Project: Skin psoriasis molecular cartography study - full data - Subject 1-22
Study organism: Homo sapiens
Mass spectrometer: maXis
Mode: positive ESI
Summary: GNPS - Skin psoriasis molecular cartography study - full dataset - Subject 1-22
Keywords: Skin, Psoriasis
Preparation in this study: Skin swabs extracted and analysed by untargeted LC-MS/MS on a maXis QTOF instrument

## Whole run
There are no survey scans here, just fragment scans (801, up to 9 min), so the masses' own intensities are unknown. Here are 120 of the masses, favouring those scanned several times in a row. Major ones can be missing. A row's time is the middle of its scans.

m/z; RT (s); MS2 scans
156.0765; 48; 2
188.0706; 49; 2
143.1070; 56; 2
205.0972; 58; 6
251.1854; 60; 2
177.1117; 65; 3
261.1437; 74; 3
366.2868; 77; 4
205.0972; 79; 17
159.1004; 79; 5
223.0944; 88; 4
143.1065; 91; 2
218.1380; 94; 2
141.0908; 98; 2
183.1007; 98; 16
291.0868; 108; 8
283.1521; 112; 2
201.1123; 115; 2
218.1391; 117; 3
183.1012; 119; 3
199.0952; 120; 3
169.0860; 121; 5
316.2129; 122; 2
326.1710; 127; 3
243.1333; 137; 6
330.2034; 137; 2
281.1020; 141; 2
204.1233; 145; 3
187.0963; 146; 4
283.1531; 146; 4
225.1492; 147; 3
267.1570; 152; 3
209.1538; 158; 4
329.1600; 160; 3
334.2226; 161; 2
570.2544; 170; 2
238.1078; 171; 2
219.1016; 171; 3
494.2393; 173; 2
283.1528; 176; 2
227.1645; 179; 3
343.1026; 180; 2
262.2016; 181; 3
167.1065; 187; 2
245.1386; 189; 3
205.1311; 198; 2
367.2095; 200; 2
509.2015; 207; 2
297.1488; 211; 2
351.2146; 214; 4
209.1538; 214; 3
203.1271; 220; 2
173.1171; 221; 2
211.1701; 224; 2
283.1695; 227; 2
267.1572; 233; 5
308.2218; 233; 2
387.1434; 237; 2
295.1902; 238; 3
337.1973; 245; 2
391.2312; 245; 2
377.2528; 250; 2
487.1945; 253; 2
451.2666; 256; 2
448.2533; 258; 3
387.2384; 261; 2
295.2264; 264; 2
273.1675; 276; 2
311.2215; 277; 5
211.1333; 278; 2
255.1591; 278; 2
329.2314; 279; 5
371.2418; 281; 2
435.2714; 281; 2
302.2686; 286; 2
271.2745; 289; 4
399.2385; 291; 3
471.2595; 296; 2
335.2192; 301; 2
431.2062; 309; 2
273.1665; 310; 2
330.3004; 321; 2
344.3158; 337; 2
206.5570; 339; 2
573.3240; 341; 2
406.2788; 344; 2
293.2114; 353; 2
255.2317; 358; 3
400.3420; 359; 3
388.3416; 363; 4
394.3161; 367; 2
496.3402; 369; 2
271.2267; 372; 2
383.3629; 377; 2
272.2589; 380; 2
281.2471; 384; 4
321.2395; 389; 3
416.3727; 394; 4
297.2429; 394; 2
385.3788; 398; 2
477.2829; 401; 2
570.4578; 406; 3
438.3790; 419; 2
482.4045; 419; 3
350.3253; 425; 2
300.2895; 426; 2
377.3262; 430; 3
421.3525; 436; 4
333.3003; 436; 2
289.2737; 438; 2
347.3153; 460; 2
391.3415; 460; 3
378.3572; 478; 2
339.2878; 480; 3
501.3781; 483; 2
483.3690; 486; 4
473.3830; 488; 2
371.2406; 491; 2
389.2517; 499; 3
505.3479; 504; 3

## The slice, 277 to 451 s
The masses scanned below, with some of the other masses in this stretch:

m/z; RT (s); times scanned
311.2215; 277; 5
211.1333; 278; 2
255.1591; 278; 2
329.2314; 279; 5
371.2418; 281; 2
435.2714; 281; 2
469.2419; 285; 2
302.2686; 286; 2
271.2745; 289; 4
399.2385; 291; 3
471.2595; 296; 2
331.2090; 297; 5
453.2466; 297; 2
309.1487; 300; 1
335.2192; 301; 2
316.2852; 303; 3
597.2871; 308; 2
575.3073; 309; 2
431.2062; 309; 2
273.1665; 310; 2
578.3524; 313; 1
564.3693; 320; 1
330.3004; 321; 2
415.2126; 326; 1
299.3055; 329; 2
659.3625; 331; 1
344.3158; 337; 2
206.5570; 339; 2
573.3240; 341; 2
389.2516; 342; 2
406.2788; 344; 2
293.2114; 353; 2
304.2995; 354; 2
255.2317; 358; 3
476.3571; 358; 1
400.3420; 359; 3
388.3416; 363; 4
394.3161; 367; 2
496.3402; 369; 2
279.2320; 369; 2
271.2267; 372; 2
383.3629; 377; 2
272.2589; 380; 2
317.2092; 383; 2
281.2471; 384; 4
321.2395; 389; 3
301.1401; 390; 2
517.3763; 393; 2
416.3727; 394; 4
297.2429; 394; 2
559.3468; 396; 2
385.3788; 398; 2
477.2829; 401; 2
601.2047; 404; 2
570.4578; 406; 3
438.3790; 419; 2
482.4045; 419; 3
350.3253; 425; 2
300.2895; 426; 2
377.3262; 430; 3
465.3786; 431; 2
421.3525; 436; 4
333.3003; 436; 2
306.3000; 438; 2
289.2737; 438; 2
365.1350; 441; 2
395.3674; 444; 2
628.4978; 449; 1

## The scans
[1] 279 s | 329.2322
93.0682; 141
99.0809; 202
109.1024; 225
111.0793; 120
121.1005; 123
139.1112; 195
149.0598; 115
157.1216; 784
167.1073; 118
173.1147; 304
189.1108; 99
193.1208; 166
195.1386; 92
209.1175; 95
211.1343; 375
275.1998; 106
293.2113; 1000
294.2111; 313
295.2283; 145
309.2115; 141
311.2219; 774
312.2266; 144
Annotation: Likely formula C18H32O5 ([M+H]+, ion C18H33O5+). Estimated probability 0.82.
Assigned peaks: 99.0809 C6H11O+ | 111.0793 C7H11O+ | 121.1005 C9H13+ | 139.1112 C9H15O+ | 149.0598 C9H9O2+ | 157.1216 C9H17O2+ | 167.1073 C10H15O2+ | 189.1108 C9H17O4+ | 195.1386 C12H19O2+ | 211.1343 C12H19O3+ | 275.1998 C18H27O2+ (3 H2O lost) | 293.2113 C18H29O3+ (2 H2O lost) | 311.2219 C18H31O4+ (H2O lost)

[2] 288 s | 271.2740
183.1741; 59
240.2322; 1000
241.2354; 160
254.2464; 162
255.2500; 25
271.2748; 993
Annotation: Likely formula C16H34N2O ([M+H]+, ion C16H35N2O+). Estimated probability 1.00.
Assigned peaks: 183.1741 C12H23O+ (C4H12N2 lost) | 240.2322 C15H30NO+ (CH5N lost) | 254.2464 C16H32NO+ (NH3 lost) | 271.2748 precursor

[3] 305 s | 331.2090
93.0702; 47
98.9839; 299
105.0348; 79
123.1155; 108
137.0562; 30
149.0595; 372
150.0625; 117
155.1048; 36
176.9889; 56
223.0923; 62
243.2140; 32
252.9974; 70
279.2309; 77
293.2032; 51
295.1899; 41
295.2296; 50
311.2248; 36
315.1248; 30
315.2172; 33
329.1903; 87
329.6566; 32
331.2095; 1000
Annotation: Ion formula probably C17H31O6+. A better scan would help confirm this.

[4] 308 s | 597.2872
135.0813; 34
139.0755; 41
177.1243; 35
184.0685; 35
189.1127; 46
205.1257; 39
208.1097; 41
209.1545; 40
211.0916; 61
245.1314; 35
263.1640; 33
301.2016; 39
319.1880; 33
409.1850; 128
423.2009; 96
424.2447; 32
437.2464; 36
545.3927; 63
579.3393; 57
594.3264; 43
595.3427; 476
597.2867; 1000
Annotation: The ion is C28H46NaO12+. Another ion of the same compound would help confirm this.

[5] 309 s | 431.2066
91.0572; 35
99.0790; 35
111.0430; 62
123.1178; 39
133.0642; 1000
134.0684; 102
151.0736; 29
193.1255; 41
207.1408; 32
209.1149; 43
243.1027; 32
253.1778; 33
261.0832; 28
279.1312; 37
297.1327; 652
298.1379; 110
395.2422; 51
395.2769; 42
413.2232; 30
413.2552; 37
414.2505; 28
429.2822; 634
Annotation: Ion formula probably C24H31O7+. A better scan would help confirm this. Estimated probability 0.80.
Assigned peaks: 111.0430 C6H7O2+ | 133.0642 C9H9O+ | 297.1327 C15H21O6+

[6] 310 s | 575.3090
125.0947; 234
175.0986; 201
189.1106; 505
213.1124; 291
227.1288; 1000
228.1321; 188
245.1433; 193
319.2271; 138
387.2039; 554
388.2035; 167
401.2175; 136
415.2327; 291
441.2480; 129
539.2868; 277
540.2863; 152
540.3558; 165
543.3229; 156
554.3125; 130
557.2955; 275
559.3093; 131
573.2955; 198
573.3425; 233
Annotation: Ion formula probably C28H47O12+.
Assigned peaks: 189.1106 C9H17O4+ | 213.1124 C11H17O4+ | 227.1288 C12H19O4+ | 319.2271 C20H31O3+ | 387.2039 C19H31O8+ | 401.2175 C20H33O8+ | 415.2327 C21H35O8+ | 441.2480 C23H37O8+ | 539.2868 C28H43O10+ (2 H2O lost) | 557.2955 C28H45O11+ (H2O lost)

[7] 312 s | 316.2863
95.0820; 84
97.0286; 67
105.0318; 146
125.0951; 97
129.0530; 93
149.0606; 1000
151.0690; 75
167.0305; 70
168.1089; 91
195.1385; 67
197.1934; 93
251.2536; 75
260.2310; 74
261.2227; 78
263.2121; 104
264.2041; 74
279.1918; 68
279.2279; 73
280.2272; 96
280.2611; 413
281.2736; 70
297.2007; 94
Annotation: Ion formula probably C18H38NO3+. A better scan would help confirm this.

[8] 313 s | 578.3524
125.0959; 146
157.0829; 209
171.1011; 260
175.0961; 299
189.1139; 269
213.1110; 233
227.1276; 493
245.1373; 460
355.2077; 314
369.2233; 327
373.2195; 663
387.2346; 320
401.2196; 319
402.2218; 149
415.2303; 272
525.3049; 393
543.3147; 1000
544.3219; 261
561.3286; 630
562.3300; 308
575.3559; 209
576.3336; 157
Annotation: The ion is C28H52NO11+. Estimated probability 0.93.
Assigned peaks: 125.0959 C8H13O+ | 171.1011 C9H15O3+ | 175.0961 C8H15O4+ | 189.1139 C12H15NO+• | 213.1110 C11H17O4+ | 227.1276 C12H19O4+ | 245.1373 C12H21O5+ | 373.2195 C19H33O7+ | 387.2346 C20H35O7+ | 401.2196 C20H33O8+ | 415.2303 C21H35O8+ | 525.3049 C28H45O9+ (2 H2O + NH3 lost) | 543.3147 C28H47O10+ (H2O + NH3 lost) | 544.3219 C28H48O10+• | 561.3286 C28H49O11+ (NH3 lost)

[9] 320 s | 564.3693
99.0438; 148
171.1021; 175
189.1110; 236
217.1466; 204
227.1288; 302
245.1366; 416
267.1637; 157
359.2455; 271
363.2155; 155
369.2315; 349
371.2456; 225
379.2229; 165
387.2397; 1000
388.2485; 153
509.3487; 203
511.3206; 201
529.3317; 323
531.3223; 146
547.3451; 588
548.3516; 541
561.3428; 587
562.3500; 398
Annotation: Precursor loses NH3 to 547.3451, H2O + NH3 to 529.3317. Formula candidates: C35H50NO5+, score 0.46. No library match.

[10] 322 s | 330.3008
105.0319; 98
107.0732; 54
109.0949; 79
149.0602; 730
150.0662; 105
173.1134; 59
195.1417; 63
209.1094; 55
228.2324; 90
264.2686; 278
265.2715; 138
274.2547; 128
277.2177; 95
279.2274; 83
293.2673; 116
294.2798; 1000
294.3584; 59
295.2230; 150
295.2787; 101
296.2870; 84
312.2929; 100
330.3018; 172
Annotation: The ion is C19H40NO3+.

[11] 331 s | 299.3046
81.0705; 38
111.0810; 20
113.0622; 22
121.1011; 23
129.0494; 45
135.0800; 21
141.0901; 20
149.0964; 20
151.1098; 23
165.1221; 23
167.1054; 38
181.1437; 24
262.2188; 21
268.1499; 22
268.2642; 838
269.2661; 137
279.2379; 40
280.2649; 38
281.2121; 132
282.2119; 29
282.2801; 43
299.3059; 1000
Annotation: Likely formula C18H38N2O ([M+H]+, ion C18H39N2O+). Estimated probability 0.92.
Assigned peaks: 81.0705 C6H9+ | 268.2642 C17H34NO+ (CH5N lost) | 282.2801 C18H36NO+ (NH3 lost) | 299.3059 precursor

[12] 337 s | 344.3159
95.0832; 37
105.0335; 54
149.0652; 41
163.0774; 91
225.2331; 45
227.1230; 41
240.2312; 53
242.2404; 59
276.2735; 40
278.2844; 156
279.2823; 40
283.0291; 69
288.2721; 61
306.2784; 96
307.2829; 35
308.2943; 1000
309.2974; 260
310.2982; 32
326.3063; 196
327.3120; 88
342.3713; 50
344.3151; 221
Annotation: The ion is C20H42NO3+. A better scan would help confirm this. Estimated probability 0.95.
Assigned peaks: 240.2312 C15H30NO+ | 278.2844 C19H36N+ | 308.2943 C20H38NO+ (2 H2O lost) | 326.3063 C20H40NO2+ (H2O lost) | 344.3151 precursor

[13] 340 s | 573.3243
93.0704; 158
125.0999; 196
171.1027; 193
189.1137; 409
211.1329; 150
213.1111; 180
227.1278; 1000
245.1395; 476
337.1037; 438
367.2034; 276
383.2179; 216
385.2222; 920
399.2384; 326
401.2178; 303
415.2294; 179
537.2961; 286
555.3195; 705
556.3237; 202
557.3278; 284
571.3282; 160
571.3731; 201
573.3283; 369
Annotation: Fragments with one fitting formula: 93.0704 C7H9+. Formula: undetermined. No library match.

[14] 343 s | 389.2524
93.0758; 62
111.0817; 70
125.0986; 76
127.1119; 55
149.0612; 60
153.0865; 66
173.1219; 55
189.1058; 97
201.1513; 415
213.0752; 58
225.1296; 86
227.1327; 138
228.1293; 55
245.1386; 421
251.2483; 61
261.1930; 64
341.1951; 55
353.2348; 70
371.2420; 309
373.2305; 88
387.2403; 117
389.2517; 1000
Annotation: The ion is C20H37O7+. A better scan would help confirm this.

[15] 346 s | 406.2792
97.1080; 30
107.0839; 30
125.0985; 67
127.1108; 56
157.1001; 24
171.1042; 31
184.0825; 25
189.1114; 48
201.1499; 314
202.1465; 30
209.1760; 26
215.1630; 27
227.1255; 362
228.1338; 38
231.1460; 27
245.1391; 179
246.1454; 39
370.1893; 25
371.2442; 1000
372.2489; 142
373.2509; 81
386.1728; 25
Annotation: Ion formula probably C20H40NO7+.
Assigned peaks: 127.1108 C8H15O+ | 189.1114 C9H17O4+ | 201.1499 C11H21O3+ | 245.1391 C12H21O5+ | 371.2442 C20H35O6+ (H2O + NH3 lost)

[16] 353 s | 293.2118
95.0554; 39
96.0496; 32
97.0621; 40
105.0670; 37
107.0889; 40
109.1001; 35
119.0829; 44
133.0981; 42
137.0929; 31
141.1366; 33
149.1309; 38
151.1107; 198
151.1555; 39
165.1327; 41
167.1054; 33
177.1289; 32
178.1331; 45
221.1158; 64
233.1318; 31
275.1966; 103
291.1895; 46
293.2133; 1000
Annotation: Ion formula probably C18H29O3+.

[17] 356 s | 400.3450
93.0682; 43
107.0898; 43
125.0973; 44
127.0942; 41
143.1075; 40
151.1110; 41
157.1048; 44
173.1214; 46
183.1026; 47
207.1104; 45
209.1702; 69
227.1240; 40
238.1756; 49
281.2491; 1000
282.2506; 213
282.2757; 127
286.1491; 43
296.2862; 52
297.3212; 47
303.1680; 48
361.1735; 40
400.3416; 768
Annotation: Ion formula probably C23H46NO4+. A better scan would help confirm this. Estimated probability 0.90.
Assigned peaks: 125.0973 C8H13O+ | 151.1110 C10H15O+ | 183.1026 C10H15O3+ | 281.2491 C18H33O2+ | 400.3416 precursor
Ranked candidates for C23H46NO4 [M]+: 0.23 2-[(3S)-3-acetyloxyhexadecanoyl]oxyethyl-trimethylazanium, CCCCCCCCCCCCCC(CC(=O)OCC[N+](C)(C)C)OC(C)=O | 0.03 CCCCCCC=CCCCCCCCC(=O)OCC[N+](C)(CCO)CCO | 0.74 something else

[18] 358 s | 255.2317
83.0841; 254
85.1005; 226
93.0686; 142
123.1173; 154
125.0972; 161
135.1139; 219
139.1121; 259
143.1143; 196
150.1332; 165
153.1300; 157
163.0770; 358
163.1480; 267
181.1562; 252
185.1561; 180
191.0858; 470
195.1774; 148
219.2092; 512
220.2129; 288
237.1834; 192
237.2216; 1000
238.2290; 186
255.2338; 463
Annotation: The ion is C16H31O2+.

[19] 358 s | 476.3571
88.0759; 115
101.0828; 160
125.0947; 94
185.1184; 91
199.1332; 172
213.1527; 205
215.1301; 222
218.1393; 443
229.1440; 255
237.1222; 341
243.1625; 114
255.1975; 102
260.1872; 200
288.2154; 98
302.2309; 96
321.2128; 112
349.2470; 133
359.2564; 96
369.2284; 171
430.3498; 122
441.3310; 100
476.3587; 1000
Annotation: Precursor loses CH2O2 to 430.3498. Formula candidates: C25H50NO7+, score 0.82. Top candidate: [M+H]+ of C25H49NO7. Assuming C25H50NO7+: fragments: 430.3498 C24H48NO5+, 359.2564 C23H35O3+, 302.2309 C16H32NO4+, 288.2154 C15H30NO4+, 260.1872 C13H26NO4+, 229.1440 C12H21O4+, 218.1393 C10H20NO4+, 199.1332 C11H19O3+, 185.1184 C10H17O3+, 88.0759 C4H10NO+. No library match.

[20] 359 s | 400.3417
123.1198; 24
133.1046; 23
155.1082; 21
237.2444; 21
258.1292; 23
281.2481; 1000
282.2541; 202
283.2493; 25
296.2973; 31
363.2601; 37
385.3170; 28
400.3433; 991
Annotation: The ion is C23H46NO4+. Estimated probability 0.99.
Assigned peaks: 281.2481 C18H33O2+ | 400.3433 precursor
Ranked candidates for C23H46NO4 [M]+: 0.29 2-[(3S)-3-acetyloxyhexadecanoyl]oxyethyl-trimethylazanium, CCCCCCCCCCCCCC(CC(=O)OCC[N+](C)(C)C)OC(C)=O | 0.04 CCCCCCC=CCCCCCCCC(=O)OCC[N+](C)(CCO)CCO | 0.67 something else

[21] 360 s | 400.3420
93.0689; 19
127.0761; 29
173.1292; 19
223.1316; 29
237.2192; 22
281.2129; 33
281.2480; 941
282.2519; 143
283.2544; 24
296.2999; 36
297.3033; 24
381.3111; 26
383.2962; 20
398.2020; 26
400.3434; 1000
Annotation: The ion is C23H46NO4+. A better scan would help confirm this. Estimated probability 0.96.
Assigned peaks: 281.2480 C18H33O2+ | 400.3434 precursor

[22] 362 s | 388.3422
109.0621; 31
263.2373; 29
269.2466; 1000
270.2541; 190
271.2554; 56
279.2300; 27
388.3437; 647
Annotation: Ion formula probably C22H46NO4+. A better scan would help confirm this. Estimated probability 0.87.
Assigned peaks: 269.2466 C17H33O2+ | 388.3437 precursor

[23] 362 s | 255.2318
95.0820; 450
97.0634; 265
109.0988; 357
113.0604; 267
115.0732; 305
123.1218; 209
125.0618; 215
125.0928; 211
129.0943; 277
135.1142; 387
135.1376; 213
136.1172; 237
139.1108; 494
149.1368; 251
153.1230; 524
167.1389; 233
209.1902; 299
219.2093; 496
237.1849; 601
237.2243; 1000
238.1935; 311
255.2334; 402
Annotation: The ion is C16H31O2+. Much of the strong signal is not assigned to this ion.

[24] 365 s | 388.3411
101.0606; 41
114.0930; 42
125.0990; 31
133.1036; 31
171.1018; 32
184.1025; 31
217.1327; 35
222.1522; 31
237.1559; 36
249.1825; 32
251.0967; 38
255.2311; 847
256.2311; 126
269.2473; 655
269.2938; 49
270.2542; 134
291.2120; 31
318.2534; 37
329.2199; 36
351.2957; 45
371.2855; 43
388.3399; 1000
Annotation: Ion formula probably C22H46NO4+. A better scan would help confirm this. Estimated probability 0.72.
Assigned peaks: 101.0606 C5H9O2+ | 255.2311 C16H31O2+ | 269.2473 C17H33O2+ | 388.3399 precursor

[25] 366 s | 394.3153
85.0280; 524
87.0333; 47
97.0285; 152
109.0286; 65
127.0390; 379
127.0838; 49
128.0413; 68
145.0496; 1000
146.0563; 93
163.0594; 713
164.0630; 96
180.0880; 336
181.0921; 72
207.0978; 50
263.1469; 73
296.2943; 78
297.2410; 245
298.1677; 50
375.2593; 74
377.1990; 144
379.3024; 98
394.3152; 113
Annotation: The ion is C20H44NO6+. Estimated probability 0.99.
Assigned peaks: 85.0280 C4H5O2+ | 97.0285 C5H5O2+ | 109.0286 C6H5O2+ | 127.0390 C6H7O3+ | 145.0496 C6H9O4+ | 163.0594 C6H11O5+ | 180.0880 C6H14NO5+ | 296.2943 C19H38NO+ | 297.2410 C18H33O3+ | 394.3152 precursor

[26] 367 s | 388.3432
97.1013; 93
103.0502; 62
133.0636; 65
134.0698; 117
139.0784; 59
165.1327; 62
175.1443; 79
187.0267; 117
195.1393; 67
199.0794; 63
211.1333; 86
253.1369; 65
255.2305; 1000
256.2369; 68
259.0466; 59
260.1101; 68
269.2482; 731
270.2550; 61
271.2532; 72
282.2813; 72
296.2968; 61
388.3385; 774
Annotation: Formula candidates: C22H46NO4+, score 0.70. Assuming C22H46NO4+: assigned product ions: 296.2968 C19H38NO+, 282.2813 C18H36NO+, 269.2482 C17H33O2+, 255.2305 C16H31O2+, 211.1333 C12H19O3+, 195.1393 C12H19O2+, 133.0636 C9H9O+, 97.1013 C7H13+. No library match.

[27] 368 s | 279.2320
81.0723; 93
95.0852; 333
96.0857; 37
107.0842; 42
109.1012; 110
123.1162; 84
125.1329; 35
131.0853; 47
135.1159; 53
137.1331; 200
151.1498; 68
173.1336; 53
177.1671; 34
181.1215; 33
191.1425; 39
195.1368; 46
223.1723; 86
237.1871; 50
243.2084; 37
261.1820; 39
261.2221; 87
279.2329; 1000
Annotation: The ion is C18H31O2+. Estimated probability 1.00.
Assigned peaks: 95.0852 C7H11+ | 109.1012 C8H13+ | 123.1162 C9H15+ | 125.1329 C9H17+ | 131.0853 C10H11+ | 135.1159 C10H15+ | 137.1331 C10H17+ | 181.1215 C11H17O2+ (C7H14 lost) | 191.1425 C13H19O+ (C5H12O lost) | 195.1368 C12H19O2+ (C6H12 lost) | 261.2221 C18H29O+ (H2O lost) | 279.2329 precursor

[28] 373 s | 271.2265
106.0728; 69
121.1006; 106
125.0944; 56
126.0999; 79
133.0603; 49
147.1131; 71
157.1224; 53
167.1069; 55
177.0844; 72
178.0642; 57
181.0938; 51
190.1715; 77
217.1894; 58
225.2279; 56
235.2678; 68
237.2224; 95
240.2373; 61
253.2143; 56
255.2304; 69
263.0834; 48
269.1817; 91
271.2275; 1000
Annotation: Ion formula probably C16H31O3+.

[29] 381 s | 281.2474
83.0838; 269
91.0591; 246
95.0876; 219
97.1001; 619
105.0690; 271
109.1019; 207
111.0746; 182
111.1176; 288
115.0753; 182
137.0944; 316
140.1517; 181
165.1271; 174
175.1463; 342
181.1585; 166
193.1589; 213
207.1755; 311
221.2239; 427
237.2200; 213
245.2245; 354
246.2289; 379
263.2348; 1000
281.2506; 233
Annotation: The ion is C18H33O2+.

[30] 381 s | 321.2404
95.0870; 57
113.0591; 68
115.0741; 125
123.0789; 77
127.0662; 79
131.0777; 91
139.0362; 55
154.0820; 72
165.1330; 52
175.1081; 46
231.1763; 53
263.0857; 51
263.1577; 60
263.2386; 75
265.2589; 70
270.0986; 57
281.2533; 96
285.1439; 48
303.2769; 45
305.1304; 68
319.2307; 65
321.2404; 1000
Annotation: The ion is C18H34NaO3+. Another ion of the same compound would help confirm this.

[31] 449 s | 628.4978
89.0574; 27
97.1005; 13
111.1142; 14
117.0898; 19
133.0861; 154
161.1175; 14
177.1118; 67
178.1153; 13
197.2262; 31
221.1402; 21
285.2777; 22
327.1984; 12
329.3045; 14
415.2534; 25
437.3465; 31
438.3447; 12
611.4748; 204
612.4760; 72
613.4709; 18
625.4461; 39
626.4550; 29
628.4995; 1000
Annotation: Likely formula C32H66O10 ([M+NH4]+, ion C32H70NO10+). Estimated probability 0.93. Class: Organooxygen compounds.
Assigned peaks: 97.1005 C7H13+ | 117.0898 C6H13O2+ | 133.0861 C6H13O3+ | 161.1175 C8H17O3+ | 177.1118 C8H17O4+ | 197.2262 C14H29+ | 221.1402 C13H19NO2+• | 285.2777 C18H37O2+ | 329.3045 C20H41O3+ | 415.2534 C18H39O10+ | 437.3465 C23H49O7+ | 438.3447 C22H48NO7+ | 611.4748 C32H67O10+ (NH3 lost) | 628.4995 precursor
Ranked candidates for C32H66O10 [M+NH4]+: 0.47 CCCCCCCCCCCCCCOCCOCCOCCOCCOCCOCCOCCOCCOCCO | 0.53 something else

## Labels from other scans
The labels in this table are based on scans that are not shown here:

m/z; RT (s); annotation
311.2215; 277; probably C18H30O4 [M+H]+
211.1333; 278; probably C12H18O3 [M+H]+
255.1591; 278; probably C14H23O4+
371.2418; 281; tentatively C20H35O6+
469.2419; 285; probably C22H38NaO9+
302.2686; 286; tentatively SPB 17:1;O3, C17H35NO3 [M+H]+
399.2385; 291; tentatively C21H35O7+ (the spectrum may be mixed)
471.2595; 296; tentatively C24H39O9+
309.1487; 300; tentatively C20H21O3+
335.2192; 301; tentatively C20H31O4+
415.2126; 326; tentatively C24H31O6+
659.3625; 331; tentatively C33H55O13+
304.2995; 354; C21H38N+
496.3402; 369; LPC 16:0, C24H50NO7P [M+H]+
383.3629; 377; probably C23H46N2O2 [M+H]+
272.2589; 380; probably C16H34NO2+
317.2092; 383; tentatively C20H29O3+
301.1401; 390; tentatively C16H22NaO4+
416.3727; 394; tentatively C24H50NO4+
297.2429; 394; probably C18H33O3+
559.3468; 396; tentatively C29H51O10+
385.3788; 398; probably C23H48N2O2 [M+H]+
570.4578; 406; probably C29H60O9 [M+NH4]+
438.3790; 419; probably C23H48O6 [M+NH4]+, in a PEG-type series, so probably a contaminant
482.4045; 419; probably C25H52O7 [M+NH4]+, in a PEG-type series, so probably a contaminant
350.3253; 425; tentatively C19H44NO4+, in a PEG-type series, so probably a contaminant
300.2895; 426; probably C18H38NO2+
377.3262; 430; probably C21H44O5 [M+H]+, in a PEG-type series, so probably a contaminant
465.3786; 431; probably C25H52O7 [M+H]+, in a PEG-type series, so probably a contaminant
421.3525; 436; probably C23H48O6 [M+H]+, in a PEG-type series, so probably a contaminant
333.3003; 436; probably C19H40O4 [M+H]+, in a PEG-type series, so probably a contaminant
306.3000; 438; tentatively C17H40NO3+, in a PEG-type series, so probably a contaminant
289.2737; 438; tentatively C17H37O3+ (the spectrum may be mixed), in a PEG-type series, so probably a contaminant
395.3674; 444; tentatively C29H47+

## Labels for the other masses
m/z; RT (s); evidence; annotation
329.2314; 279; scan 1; probably C18H32O5 [M+H]+
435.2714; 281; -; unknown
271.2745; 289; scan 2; probably C16H34N2O [M+H]+
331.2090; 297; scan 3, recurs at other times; tentatively C17H31O6+ (perhaps background, or a peak's tail)
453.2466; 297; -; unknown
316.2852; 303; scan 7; tentatively C18H38NO3+
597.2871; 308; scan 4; probably C28H46NaO12+
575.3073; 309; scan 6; tentatively C28H47O12+
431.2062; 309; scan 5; tentatively C24H31O7+
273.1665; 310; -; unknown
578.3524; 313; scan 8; C28H52NO11+
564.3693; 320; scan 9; unknown
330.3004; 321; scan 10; probably C19H40NO3+
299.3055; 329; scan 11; probably C18H38N2O [M+H]+
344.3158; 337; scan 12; probably C20H42NO3+
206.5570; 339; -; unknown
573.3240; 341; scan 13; unknown
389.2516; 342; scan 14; probably C20H37O7+
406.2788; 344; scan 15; tentatively C20H40NO7+
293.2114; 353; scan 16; tentatively C18H29O3+
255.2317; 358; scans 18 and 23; probably C16H31O2+
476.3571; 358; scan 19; unknown
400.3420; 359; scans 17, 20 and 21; tentatively C23H46NO4+
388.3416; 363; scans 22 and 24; tentatively C22H46NO4+
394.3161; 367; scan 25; C20H44NO6+
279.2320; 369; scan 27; C18H31O2+
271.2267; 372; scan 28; tentatively C16H31O3+
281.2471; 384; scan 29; probably C18H33O2+
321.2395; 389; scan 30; probably C18H34NaO3+
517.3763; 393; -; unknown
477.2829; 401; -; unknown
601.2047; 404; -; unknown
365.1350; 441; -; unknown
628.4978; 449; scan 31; probably C32H66O10 [M+NH4]+